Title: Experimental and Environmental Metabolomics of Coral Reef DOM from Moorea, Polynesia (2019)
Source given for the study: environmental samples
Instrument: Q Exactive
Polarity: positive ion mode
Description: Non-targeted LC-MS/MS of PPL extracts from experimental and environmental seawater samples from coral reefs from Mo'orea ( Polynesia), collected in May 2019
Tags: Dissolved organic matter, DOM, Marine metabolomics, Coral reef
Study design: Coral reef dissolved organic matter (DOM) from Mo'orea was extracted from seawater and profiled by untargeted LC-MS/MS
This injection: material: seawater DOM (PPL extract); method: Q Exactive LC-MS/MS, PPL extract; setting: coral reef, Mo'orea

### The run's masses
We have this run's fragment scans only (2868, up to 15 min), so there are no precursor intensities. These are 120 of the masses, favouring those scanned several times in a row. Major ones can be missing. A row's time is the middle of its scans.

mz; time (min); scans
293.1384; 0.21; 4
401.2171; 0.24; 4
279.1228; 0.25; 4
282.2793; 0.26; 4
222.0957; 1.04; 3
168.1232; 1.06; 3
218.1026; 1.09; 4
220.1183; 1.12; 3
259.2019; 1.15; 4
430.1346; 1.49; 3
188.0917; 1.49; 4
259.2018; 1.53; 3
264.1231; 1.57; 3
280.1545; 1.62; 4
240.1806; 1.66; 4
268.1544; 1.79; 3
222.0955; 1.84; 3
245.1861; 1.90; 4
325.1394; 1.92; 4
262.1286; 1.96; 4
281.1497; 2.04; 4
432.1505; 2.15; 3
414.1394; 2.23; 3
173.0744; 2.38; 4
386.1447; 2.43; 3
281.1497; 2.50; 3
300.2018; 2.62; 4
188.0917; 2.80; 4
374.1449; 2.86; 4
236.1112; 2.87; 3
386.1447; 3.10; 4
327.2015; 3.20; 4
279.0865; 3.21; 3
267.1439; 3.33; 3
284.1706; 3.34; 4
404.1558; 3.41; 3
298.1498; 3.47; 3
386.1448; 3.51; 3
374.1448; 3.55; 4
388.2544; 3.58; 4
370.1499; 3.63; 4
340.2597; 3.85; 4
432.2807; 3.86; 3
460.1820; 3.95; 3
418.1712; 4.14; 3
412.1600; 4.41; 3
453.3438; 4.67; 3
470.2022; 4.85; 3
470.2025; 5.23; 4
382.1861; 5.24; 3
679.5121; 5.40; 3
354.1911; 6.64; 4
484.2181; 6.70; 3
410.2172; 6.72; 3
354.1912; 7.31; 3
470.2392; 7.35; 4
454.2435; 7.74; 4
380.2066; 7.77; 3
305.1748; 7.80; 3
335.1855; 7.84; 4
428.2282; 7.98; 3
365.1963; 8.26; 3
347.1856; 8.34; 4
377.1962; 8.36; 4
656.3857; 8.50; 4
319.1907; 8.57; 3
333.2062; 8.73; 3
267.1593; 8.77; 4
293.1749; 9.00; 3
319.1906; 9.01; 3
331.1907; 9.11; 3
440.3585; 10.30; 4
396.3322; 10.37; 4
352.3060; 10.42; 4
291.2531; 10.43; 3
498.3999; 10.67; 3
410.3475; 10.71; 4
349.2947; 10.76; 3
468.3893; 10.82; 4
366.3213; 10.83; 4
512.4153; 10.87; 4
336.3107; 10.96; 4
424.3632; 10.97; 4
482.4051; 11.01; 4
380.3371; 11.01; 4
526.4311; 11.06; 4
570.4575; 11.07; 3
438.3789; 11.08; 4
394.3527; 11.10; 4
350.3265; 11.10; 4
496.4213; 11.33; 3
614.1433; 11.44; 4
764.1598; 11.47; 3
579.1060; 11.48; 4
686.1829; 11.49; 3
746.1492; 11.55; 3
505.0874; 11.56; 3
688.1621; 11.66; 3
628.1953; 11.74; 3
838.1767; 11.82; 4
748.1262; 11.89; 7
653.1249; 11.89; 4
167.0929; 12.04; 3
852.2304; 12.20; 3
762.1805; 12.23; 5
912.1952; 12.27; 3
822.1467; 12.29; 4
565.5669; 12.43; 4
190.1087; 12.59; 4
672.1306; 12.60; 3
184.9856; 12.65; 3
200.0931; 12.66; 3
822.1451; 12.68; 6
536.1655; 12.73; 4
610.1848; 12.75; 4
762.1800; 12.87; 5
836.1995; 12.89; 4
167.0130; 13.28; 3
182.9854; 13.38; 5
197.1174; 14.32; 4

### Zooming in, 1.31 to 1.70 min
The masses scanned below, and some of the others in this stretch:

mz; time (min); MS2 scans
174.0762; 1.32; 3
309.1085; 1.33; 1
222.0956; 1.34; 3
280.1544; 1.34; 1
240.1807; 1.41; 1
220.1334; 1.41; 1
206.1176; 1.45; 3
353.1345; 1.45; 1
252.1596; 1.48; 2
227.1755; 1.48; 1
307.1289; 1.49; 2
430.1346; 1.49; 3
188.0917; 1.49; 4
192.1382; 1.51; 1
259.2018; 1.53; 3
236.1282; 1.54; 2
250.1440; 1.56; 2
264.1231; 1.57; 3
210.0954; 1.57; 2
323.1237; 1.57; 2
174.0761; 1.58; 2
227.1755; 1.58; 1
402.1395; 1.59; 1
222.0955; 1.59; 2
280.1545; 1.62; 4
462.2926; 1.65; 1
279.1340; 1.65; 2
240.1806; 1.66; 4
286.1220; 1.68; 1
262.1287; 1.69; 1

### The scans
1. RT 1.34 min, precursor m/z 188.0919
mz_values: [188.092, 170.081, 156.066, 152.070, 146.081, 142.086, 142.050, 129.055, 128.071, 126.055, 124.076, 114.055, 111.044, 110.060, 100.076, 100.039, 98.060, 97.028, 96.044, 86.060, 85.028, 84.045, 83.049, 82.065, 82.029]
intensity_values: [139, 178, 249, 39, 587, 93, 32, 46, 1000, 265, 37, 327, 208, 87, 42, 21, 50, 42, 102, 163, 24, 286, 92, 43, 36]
The ion is C8H14NO4+.
Fragment ions:
  m/z 82.065 C5H8N+
  m/z 83.049 C5H7O+
  m/z 84.045 C4H6NO+
  m/z 86.060 C4H8NO+
  m/z 96.044 C5H6NO+ (C3H8O3 lost)
  m/z 97.028 C5H5O2+ (C3H9NO2 lost)
  m/z 98.060 C5H8NO+ (C3H6O3 lost)
  m/z 100.076 C5H10NO+ (C3H4O3 lost)
  m/z 110.060 C6H8NO+ (C2H6O3 lost)
  m/z 111.044 C6H7O2+ (C2H7NO2 lost)
  m/z 114.055 C5H8NO2+ (C3H6O2 lost)
  m/z 126.055 C6H8NO2+ (C2H6O2 lost)
  m/z 128.071 C6H10NO2+ (C2H4O2 lost)
  m/z 129.055 C6H9O3+ (C2H5NO lost)
  m/z 142.086 C7H12NO2+ (CH2O2 lost)
  m/z 146.081 C6H12NO3+ (C2H2O lost)
  m/z 156.066 C7H10NO3+ (CH4O lost)
  m/z 170.081 C8H12NO3+ (H2O lost)
  m/z 188.092 C8H14NO4+ precursor

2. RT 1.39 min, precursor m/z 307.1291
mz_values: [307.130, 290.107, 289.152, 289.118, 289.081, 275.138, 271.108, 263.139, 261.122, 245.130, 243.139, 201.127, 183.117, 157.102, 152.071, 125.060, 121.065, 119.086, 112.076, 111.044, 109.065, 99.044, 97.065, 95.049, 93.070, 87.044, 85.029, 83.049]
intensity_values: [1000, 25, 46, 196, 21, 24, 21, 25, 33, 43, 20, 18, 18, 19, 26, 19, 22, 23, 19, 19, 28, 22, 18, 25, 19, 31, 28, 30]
Tentative composition C15H19N2O5+.
Fragment ions:
  m/z 83.049 C5H7O+
  m/z 85.029 C4H5O2+
  m/z 87.044 C4H7O2+
  m/z 93.070 C7H9+
  m/z 95.049 C6H7O+
  m/z 97.065 C6H9O+
  m/z 99.044 C5H7O2+
  m/z 109.065 C7H9O+
  m/z 111.044 C6H7O2+
  m/z 112.076 C6H10NO+
  m/z 119.086 C9H11+
  m/z 121.065 C8H9O+
  m/z 125.060 C7H9O2+
  m/z 152.071 C8H10NO2+
  m/z 157.102 C12H13+
  m/z 183.117 C14H15+
  m/z 201.127 C14H17O+
  m/z 263.139 C14H19N2O3+ (CO2 lost)
  m/z 271.108 C15H15N2O3+ (2 H2O lost)
  m/z 289.118 C15H17N2O4+ (H2O lost)
  m/z 307.130 C15H19N2O5+ precursor

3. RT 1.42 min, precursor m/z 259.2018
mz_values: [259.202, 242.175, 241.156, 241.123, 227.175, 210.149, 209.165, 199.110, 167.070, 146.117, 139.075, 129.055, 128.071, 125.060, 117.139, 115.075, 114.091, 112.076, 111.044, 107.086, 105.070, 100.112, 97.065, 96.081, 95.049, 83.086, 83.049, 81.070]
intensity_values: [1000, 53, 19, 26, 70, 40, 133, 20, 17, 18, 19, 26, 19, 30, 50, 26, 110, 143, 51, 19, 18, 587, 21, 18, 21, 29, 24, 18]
Likely formula C13H26N2O3 ([M+H]+, ion C13H27N2O3+). Class: Fatty Acyls.
Fragment ions:
  m/z 83.049 C5H7O+
  m/z 83.086 C6H11+
  m/z 100.112 C6H14N+
  m/z 111.044 C6H7O2+
  m/z 112.076 C6H10NO+
  m/z 114.091 C6H12NO+
  m/z 115.075 C6H11O2+
  m/z 117.139 C6H17N2+
  m/z 125.060 C7H9O2+
  m/z 129.055 C6H9O3+
  m/z 209.165 C12H21N2O+
  m/z 210.149 C12H20NO2+
  m/z 227.175 C12H23N2O2+ (CH4O lost)
  m/z 242.175 C13H24NO3+ (NH3 lost)
  m/z 259.202 C13H27N2O3+ precursor
Ranked candidates for C13H26N2O3 [M+H]+:
  methyl 6-(6-aminohexylamino)-6-oxohexanoate, COC(=O)CCCCC(=O)NCCCCCCN (0.45)
  7-(6-aminohexylamino)-7-oxoheptanoic acid, NCCCCCCNC(=O)CCCCCC(=O)O (0.18)
  other (0.37)

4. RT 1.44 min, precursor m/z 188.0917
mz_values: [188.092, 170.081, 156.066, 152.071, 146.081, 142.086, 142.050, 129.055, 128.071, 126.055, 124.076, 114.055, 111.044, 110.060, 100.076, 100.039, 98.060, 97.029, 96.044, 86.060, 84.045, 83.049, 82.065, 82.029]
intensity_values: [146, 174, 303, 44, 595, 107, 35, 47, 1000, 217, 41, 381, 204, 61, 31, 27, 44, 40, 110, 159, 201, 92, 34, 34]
The ion is C8H14NO4+. Class: Organooxygen compounds.
Fragment ions:
  m/z 83.049 C5H7O+
  m/z 84.045 C4H6NO+
  m/z 86.060 C4H8NO+
  m/z 96.044 C5H6NO+ (C3H8O3 lost)
  m/z 97.029 C5H5O2+ (C3H9NO2 lost)
  m/z 98.060 C5H8NO+ (C3H6O3 lost)
  m/z 110.060 C6H8NO+ (C2H6O3 lost)
  m/z 111.044 C6H7O2+ (C2H7NO2 lost)
  m/z 114.055 C5H8NO2+ (C3H6O2 lost)
  m/z 124.076 C7H10NO+ (CH2O2 + H2O lost)
  m/z 126.055 C6H8NO2+ (C2H6O2 lost)
  m/z 128.071 C6H10NO2+ (C2H4O2 lost)
  m/z 129.055 C6H9O3+ (C2H5NO lost)
  m/z 142.086 C7H12NO2+ (CH2O2 lost)
  m/z 146.081 C6H12NO3+ (C2H2O lost)
  m/z 152.071 C8H10NO2+ (2 H2O lost)
  m/z 156.066 C7H10NO3+ (CH4O lost)
  m/z 170.081 C8H12NO3+ (H2O lost)
  m/z 188.092 C8H14NO4+ precursor

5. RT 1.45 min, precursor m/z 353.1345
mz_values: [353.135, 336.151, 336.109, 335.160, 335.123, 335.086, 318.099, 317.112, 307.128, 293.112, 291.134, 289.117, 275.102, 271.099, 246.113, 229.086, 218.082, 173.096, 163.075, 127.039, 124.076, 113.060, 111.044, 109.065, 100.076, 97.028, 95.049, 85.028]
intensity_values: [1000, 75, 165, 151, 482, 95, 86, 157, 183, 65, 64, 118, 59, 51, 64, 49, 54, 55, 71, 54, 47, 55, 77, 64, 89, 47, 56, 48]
Tentative composition C16H21N2O7+.
Fragment ions:
  m/z 85.028 C4H5O2+
  m/z 95.049 C6H7O+
  m/z 97.028 C5H5O2+
  m/z 100.076 C5H10NO+
  m/z 109.065 C7H9O+
  m/z 111.044 C6H7O2+
  m/z 113.060 C6H9O2+
  m/z 124.076 C7H10NO+
  m/z 127.039 C6H7O3+
  m/z 163.075 C10H11O2+
  m/z 173.096 C12H13O+
  m/z 229.086 C14H13O3+
  m/z 246.113 C14H16NO3+
  m/z 275.102 C14H15N2O4+ (C2H6O3 lost)
  m/z 291.134 C15H19N2O4+ (CH2O3 lost)
  m/z 307.128 C15H19N2O5+ (CH2O2 lost)
  m/z 335.123 C16H19N2O6+ (H2O lost)
  m/z 336.109 C16H18NO7+ (NH3 lost)
  m/z 353.135 C16H21N2O7+ precursor

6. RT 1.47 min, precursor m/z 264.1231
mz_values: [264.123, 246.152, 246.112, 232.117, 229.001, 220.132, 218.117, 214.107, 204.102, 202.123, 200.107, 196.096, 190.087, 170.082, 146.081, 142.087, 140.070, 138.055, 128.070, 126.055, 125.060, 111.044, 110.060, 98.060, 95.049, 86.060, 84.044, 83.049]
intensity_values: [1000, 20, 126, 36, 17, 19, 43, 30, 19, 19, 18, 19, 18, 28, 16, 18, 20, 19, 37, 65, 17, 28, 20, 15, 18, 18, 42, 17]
Likely formula C14H17NO4 ([M+H]+, ion C14H18NO4+).
Fragment ions:
  m/z 83.049 C5H7O+
  m/z 84.044 C4H6NO+
  m/z 86.060 C4H8NO+
  m/z 95.049 C6H7O+
  m/z 98.060 C5H8NO+
  m/z 110.060 C6H8NO+
  m/z 111.044 C6H7O2+
  m/z 125.060 C7H9O2+
  m/z 126.055 C6H8NO2+
  m/z 128.070 C6H10NO2+
  m/z 138.055 C7H8NO2+
  m/z 140.070 C7H10NO2+
  m/z 142.087 C7H12NO2+
  m/z 146.081 C6H12NO3+
  m/z 170.082 C8H12NO3+ (C6H6O lost)
  m/z 190.087 C11H12NO2+ (C3H6O2 lost)
  m/z 196.096 C10H14NO3+ (C4H4O lost)
  m/z 200.107 C13H14NO+ (CH2O2 + H2O lost)
  m/z 202.123 C13H16NO+ (CH2O3 lost)
  m/z 204.102 C12H14NO2+ (C2H4O2 lost)
  m/z 214.107 C10H16NO4+ (C4H2 lost)
  m/z 218.117 C13H16NO2+ (CH2O2 lost)
  m/z 246.112 C14H16NO3+ (H2O lost)
  m/z 264.123 C14H18NO4+ precursor

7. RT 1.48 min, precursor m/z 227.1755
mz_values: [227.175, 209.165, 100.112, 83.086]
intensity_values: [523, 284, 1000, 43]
The ion is C12H23N2O2+.
Fragment ions:
  m/z 83.086 C6H11+
  m/z 100.112 C6H14N+
  m/z 209.165 C12H21N2O+ (H2O lost)
  m/z 227.175 C12H23N2O2+ precursor

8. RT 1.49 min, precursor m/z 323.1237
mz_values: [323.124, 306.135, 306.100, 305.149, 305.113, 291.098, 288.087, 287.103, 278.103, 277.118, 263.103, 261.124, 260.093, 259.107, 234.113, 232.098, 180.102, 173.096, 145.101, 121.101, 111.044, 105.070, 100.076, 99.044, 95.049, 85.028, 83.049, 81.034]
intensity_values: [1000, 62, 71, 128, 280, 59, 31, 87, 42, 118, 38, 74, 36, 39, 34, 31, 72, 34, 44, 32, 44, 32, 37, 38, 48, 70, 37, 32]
The ion is C15H19N2O6+.
Fragment ions:
  m/z 81.034 C5H5O+
  m/z 83.049 C5H7O+
  m/z 85.028 C4H5O2+
  m/z 95.049 C6H7O+
  m/z 99.044 C5H7O2+
  m/z 100.076 C5H10NO+
  m/z 105.070 C8H9+
  m/z 111.044 C6H7O2+
  m/z 121.101 C9H13+
  m/z 145.101 C11H13+
  m/z 173.096 C12H13O+
  m/z 180.102 C10H14NO2+
  m/z 232.098 C13H14NO3+ (C2H5NO3 lost)
  m/z 234.113 C13H16NO3+ (C2H3NO3 lost)
  m/z 259.107 C14H15N2O3+ (CH2O2 + H2O lost)
  m/z 260.093 C14H14NO4+ (CH5NO2 lost)
  m/z 261.124 C14H17N2O3+ (CH2O3 lost)
  m/z 263.103 C13H15N2O4+ (C2H4O2 lost)
  m/z 277.118 C14H17N2O4+ (CH2O2 lost)
  m/z 278.103 C14H16NO5+ (CH3NO lost)
  m/z 287.103 C15H15N2O4+ (2 H2O lost)
  m/z 288.087 C15H14NO5+ (H2O + NH3 lost)
  m/z 291.098 C14H15N2O5+ (CH4O lost)
  m/z 305.113 C15H17N2O5+ (H2O lost)
  m/z 323.124 C15H19N2O6+ precursor

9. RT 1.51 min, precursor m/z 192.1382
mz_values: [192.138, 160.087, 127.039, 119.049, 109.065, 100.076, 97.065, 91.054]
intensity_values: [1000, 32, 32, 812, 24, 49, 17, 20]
The ion is C12H18NO+. Class: Benzene and substituted derivatives.
Fragment ions:
  m/z 100.076 C5H10NO+ (C7H8 lost)
  m/z 119.049 C8H7O+ (C4H11N lost)
  m/z 192.138 C12H18NO+ precursor

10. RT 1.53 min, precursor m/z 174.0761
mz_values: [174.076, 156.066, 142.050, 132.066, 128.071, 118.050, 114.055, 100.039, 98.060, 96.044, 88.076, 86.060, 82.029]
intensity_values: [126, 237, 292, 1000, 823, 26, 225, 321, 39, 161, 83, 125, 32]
Likely formula C7H11NO4 ([M+H]+, ion C7H12NO4+).
Fragment ions:
  m/z 86.060 C4H8NO+ (C3H4O3 lost)
  m/z 88.076 C4H10NO+ (C3H2O3 lost)
  m/z 96.044 C5H6NO+ (C2H6O3 lost)
  m/z 100.039 C4H6NO2+ (C3H6O2 lost)
  m/z 114.055 C5H8NO2+ (C2H4O2 lost)
  m/z 128.071 C6H10NO2+ (CH2O2 lost)
  m/z 132.066 C5H10NO3+ (C2H2O lost)
  m/z 142.050 C6H8NO3+ (CH4O lost)
  m/z 156.066 C7H10NO3+ (H2O lost)
  m/z 174.076 C7H12NO4+ precursor

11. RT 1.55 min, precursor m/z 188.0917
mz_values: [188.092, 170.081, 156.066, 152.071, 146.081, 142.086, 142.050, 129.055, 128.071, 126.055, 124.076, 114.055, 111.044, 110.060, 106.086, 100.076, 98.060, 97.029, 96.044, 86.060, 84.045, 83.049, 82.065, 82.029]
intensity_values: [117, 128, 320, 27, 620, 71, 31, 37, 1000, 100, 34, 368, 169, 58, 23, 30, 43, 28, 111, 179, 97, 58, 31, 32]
The ion is C8H14NO4+. Class: Organooxygen compounds.
Fragment ions:
  m/z 83.049 C5H7O+
  m/z 84.045 C4H6NO+
  m/z 86.060 C4H8NO+
  m/z 96.044 C5H6NO+ (C3H8O3 lost)
  m/z 98.060 C5H8NO+ (C3H6O3 lost)
  m/z 110.060 C6H8NO+ (C2H6O3 lost)
  m/z 111.044 C6H7O2+ (C2H7NO2 lost)
  m/z 114.055 C5H8NO2+ (C3H6O2 lost)
  m/z 126.055 C6H8NO2+ (C2H6O2 lost)
  m/z 128.071 C6H10NO2+ (C2H4O2 lost)
  m/z 142.086 C7H12NO2+ (CH2O2 lost)
  m/z 146.081 C6H12NO3+ (C2H2O lost)
  m/z 156.066 C7H10NO3+ (CH4O lost)
  m/z 170.081 C8H12NO3+ (H2O lost)
  m/z 188.092 C8H14NO4+ precursor

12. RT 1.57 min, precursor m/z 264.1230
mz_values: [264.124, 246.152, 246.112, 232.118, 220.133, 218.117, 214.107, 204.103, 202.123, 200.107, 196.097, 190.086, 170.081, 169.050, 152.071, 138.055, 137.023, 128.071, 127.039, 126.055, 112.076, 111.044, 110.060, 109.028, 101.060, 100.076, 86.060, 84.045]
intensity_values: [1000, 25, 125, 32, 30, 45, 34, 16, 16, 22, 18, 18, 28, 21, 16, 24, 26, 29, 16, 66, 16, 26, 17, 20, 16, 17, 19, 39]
Likely formula C14H17NO4 ([M+H]+, ion C14H18NO4+).
Fragment ions:
  m/z 84.045 C4H6NO+
  m/z 86.060 C4H8NO+
  m/z 100.076 C5H10NO+
  m/z 101.060 C5H9O2+
  m/z 109.028 C6H5O2+
  m/z 110.060 C6H8NO+
  m/z 111.044 C6H7O2+
  m/z 112.076 C6H10NO+
  m/z 126.055 C6H8NO2+
  m/z 127.039 C6H7O3+
  m/z 128.071 C6H10NO2+
  m/z 137.023 C7H5O3+
  m/z 138.055 C7H8NO2+
  m/z 152.071 C8H10NO2+
  m/z 169.050 C8H9O4+ (C6H9N lost)
  m/z 170.081 C8H12NO3+ (C6H6O lost)
  m/z 190.086 C11H12NO2+ (C3H6O2 lost)
  m/z 196.097 C10H14NO3+ (C4H4O lost)
  m/z 200.107 C13H14NO+ (CH2O2 + H2O lost)
  m/z 202.123 C13H16NO+ (CH2O3 lost)
  m/z 204.103 C12H14NO2+ (C2H4O2 lost)
  m/z 214.107 C10H16NO4+ (C4H2 lost)
  m/z 218.117 C13H16NO2+ (CH2O2 lost)
  m/z 220.133 C13H18NO2+ (CO2 lost)
  m/z 246.112 C14H16NO3+ (H2O lost)
  m/z 264.124 C14H18NO4+ precursor

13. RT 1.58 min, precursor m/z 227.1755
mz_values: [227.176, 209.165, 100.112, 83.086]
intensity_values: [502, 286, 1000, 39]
The ion is C12H23N2O2+.
Fragment ions:
  m/z 100.112 C6H14N+
  m/z 209.165 C12H21N2O+ (H2O lost)
  m/z 227.176 C12H23N2O2+ precursor

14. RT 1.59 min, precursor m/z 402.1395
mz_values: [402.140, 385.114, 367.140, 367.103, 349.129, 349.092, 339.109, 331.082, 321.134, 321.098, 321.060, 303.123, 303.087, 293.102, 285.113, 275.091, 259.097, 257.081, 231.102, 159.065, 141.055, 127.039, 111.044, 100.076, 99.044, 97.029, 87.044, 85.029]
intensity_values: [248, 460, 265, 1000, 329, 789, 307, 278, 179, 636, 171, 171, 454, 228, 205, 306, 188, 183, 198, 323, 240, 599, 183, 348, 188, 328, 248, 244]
The ion is C17H24NO10+.
Fragment ions:
  m/z 85.029 C4H5O2+
  m/z 87.044 C4H7O2+
  m/z 97.029 C5H5O2+
  m/z 99.044 C5H7O2+
  m/z 111.044 C6H7O2+
  m/z 127.039 C6H7O3+
  m/z 141.055 C7H9O3+
  m/z 159.065 C7H11O4+
  m/z 231.102 C14H15O3+
  m/z 257.081 C15H13O4+
  m/z 259.097 C15H15O4+
  m/z 275.091 C15H15O5+
  m/z 293.102 C15H17O6+
  m/z 303.087 C16H15O6+
  m/z 321.060 C15H13O8+
  m/z 321.098 C16H17O7+
  m/z 331.082 C17H15O7+
  m/z 349.092 C17H17O8+ (2 H2O + NH3 lost)
  m/z 367.103 C17H19O9+ (H2O + NH3 lost)
  m/z 385.114 C17H21O10+ (NH3 lost)
  m/z 402.140 C17H24NO10+ precursor

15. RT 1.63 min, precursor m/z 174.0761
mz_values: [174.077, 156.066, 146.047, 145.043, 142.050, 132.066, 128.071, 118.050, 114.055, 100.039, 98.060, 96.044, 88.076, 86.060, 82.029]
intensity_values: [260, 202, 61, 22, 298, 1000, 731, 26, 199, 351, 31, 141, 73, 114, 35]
Likely formula C7H11NO4 ([M+H]+, ion C7H12NO4+). Class: Carboxylic acids and derivatives.
Fragment ions:
  m/z 86.060 C4H8NO+ (C3H4O3 lost)
  m/z 88.076 C4H10NO+ (C3H2O3 lost)
  m/z 96.044 C5H6NO+ (C2H6O3 lost)
  m/z 100.039 C4H6NO2+ (C3H6O2 lost)
  m/z 114.055 C5H8NO2+ (C2H4O2 lost)
  m/z 128.071 C6H10NO2+ (CH2O2 lost)
  m/z 132.066 C5H10NO3+ (C2H2O lost)
  m/z 142.050 C6H8NO3+ (CH4O lost)
  m/z 156.066 C7H10NO3+ (H2O lost)
  m/z 174.077 C7H12NO4+ precursor

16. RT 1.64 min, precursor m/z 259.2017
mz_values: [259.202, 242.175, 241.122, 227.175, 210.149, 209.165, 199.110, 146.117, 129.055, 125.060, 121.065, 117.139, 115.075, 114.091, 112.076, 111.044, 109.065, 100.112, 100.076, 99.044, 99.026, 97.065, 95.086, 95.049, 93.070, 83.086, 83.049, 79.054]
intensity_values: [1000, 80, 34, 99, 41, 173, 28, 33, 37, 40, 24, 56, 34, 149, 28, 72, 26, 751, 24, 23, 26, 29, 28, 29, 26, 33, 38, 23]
Likely formula C13H26N2O3 ([M+H]+, ion C13H27N2O3+). Class: Fatty Acyls.
Fragment ions:
  m/z 83.049 C5H7O+
  m/z 83.086 C6H11+
  m/z 100.112 C6H14N+
  m/z 111.044 C6H7O2+
  m/z 114.091 C6H12NO+
  m/z 115.075 C6H11O2+
  m/z 117.139 C6H17N2+
  m/z 125.060 C7H9O2+
  m/z 129.055 C6H9O3+
  m/z 146.117 C7H16NO2+
  m/z 209.165 C12H21N2O+
  m/z 210.149 C12H20NO2+
  m/z 227.175 C12H23N2O2+ (CH4O lost)
  m/z 242.175 C13H24NO3+ (NH3 lost)
  m/z 259.202 C13H27N2O3+ precursor
Ranked candidates for C13H26N2O3 [M+H]+:
  methyl 6-(6-aminohexylamino)-6-oxohexanoate, COC(=O)CCCCC(=O)NCCCCCCN (0.45)
  7-(6-aminohexylamino)-7-oxoheptanoic acid, NCCCCCCNC(=O)CCCCCC(=O)O (0.18)
  other (0.37)

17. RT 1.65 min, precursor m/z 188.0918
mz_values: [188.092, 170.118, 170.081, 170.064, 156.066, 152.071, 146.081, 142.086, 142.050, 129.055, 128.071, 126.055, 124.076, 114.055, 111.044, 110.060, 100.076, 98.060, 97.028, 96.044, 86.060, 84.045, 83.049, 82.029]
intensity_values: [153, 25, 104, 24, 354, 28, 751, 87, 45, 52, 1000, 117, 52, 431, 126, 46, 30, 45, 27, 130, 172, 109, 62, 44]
The ion is C8H14NO4+.
Fragment ions:
  m/z 82.029 C4H4NO+
  m/z 83.049 C5H7O+
  m/z 84.045 C4H6NO+
  m/z 86.060 C4H8NO+
  m/z 96.044 C5H6NO+ (C3H8O3 lost)
  m/z 98.060 C5H8NO+ (C3H6O3 lost)
  m/z 110.060 C6H8NO+ (C2H6O3 lost)
  m/z 111.044 C6H7O2+ (C2H7NO2 lost)
  m/z 114.055 C5H8NO2+ (C3H6O2 lost)
  m/z 124.076 C7H10NO+ (CH2O2 + H2O lost)
  m/z 126.055 C6H8NO2+ (C2H6O2 lost)
  m/z 128.071 C6H10NO2+ (C2H4O2 lost)
  m/z 129.055 C6H9O3+ (C2H5NO lost)
  m/z 142.050 C6H8NO3+ (C2H6O lost)
  m/z 142.086 C7H12NO2+ (CH2O2 lost)
  m/z 146.081 C6H12NO3+ (C2H2O lost)
  m/z 156.066 C7H10NO3+ (CH4O lost)
  m/z 170.081 C8H12NO3+ (H2O lost)
  m/z 188.092 C8H14NO4+ precursor

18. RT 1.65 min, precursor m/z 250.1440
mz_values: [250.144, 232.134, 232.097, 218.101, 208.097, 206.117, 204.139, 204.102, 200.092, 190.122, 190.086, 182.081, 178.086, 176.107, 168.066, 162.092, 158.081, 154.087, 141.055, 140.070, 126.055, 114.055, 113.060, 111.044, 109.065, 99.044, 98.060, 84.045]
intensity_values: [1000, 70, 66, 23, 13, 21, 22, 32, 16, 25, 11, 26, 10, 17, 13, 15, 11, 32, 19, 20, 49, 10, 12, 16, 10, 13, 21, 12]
The ion is C14H20NO3+.
Fragment ions:
  m/z 84.045 C4H6NO+
  m/z 98.060 C5H8NO+
  m/z 99.044 C5H7O2+
  m/z 109.065 C7H9O+
  m/z 111.044 C6H7O2+
  m/z 113.060 C6H9O2+
  m/z 114.055 C5H8NO2+
  m/z 126.055 C6H8NO2+
  m/z 140.070 C7H10NO2+
  m/z 141.055 C7H9O3+
  m/z 154.087 C8H12NO2+ (C6H8O lost)
  m/z 158.081 C7H12NO3+ (C7H8 lost)
  m/z 162.092 C10H12NO+ (C4H8O2 lost)
  m/z 168.066 C8H10NO3+ (C6H10 lost)
  m/z 176.107 C11H14NO+ (C3H6O2 lost)
  m/z 178.086 C10H12NO2+ (C4H8O lost)
  m/z 182.081 C9H12NO3+ (C5H8 lost)
  m/z 190.086 C11H12NO2+ (C3H8O lost)
  m/z 190.122 C12H16NO+ (C2H4O2 lost)
  m/z 204.102 C12H14NO2+ (C2H6O lost)
  m/z 204.139 C13H18NO+ (CH2O2 lost)
  m/z 208.097 C11H14NO3+ (C3H6 lost)
  m/z 232.134 C14H18NO2+ (H2O lost)
  m/z 250.144 C14H20NO3+ precursor

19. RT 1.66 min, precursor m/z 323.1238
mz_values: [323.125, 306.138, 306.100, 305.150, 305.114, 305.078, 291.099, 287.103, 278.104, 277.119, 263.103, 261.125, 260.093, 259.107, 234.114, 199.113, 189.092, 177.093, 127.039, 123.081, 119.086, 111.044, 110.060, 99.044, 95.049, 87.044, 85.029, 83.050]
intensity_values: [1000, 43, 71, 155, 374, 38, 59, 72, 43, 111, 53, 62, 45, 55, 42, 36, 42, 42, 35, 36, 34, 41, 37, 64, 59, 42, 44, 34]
The ion is C15H19N2O6+.
Fragment ions:
  m/z 83.050 C5H7O+
  m/z 85.029 C4H5O2+
  m/z 87.044 C4H7O2+
  m/z 95.049 C6H7O+
  m/z 99.044 C5H7O2+
  m/z 110.060 C6H8NO+
  m/z 111.044 C6H7O2+
  m/z 119.086 C9H11+
  m/z 123.081 C8H11O+
  m/z 127.039 C6H7O3+
  m/z 189.092 C12H13O2+
  m/z 259.107 C14H15N2O3+ (CH2O2 + H2O lost)
  m/z 260.093 C14H14NO4+ (CH5NO2 lost)
  m/z 263.103 C13H15N2O4+ (C2H4O2 lost)
  m/z 277.119 C14H17N2O4+ (CH2O2 lost)
  m/z 278.104 C14H16NO5+ (CH3NO lost)
  m/z 287.103 C15H15N2O4+ (2 H2O lost)
  m/z 291.099 C14H15N2O5+ (CH4O lost)
  m/z 305.114 C15H17N2O5+ (H2O lost)
  m/z 323.125 C15H19N2O6+ precursor

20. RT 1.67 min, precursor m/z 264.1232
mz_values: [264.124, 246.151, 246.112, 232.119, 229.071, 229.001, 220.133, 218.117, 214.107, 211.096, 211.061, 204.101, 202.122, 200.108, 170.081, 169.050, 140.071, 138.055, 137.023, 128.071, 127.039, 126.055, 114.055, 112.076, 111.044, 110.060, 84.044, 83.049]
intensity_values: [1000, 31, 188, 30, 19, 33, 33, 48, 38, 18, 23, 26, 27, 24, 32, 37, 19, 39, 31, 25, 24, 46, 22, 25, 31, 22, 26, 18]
The ion is C14H18NO4+.
Fragment ions:
  m/z 83.049 C5H7O+
  m/z 84.044 C4H6NO+
  m/z 110.060 C6H8NO+
  m/z 111.044 C6H7O2+
  m/z 112.076 C6H10NO+
  m/z 114.055 C5H8NO2+
  m/z 126.055 C6H8NO2+
  m/z 127.039 C6H7O3+
  m/z 128.071 C6H10NO2+
  m/z 137.023 C7H5O3+
  m/z 138.055 C7H8NO2+
  m/z 140.071 C7H10NO2+
  m/z 169.050 C8H9O4+ (C6H9N lost)
  m/z 170.081 C8H12NO3+ (C6H6O lost)
  m/z 200.108 C13H14NO+ (CH2O2 + H2O lost)
  m/z 211.096 C11H15O4+ (C3H3N lost)
  m/z 214.107 C10H16NO4+ (C4H2 lost)
  m/z 218.117 C13H16NO2+ (CH2O2 lost)
  m/z 220.133 C13H18NO2+ (CO2 lost)
  m/z 246.112 C14H16NO3+ (H2O lost)
  m/z 264.124 C14H18NO4+ precursor

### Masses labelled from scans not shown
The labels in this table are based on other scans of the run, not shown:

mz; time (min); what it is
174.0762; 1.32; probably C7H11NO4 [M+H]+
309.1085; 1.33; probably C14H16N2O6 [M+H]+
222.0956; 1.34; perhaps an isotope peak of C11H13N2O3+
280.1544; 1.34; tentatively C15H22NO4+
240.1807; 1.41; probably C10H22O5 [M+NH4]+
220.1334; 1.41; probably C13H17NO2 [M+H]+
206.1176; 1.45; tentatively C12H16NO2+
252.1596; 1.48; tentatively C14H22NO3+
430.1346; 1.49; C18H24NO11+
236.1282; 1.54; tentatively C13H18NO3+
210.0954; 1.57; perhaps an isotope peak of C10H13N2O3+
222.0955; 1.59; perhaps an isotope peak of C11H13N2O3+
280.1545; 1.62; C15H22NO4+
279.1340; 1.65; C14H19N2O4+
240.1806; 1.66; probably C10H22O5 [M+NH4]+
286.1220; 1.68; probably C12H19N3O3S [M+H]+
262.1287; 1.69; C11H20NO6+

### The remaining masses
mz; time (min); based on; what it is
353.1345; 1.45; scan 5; tentatively C16H21N2O7+
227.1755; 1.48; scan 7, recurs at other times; C12H23N2O2+ (perhaps background, or a peak's tail)
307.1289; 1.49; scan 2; tentatively C15H19N2O5+
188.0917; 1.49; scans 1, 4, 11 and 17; C8H14NO4+
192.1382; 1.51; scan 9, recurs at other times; C12H18NO+ (perhaps background, or a peak's tail)
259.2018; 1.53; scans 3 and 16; probably C13H26N2O3 [M+H]+
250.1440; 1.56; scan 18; C14H20NO3+
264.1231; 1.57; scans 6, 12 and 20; probably C14H17NO4 [M+H]+
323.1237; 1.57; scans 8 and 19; C15H19N2O6+
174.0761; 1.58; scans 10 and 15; probably C7H11NO4 [M+H]+
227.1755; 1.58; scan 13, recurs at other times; C12H23N2O2+ (perhaps background, or a peak's tail)
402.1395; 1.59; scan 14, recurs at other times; C17H24NO10+ (perhaps background, or a peak's tail)
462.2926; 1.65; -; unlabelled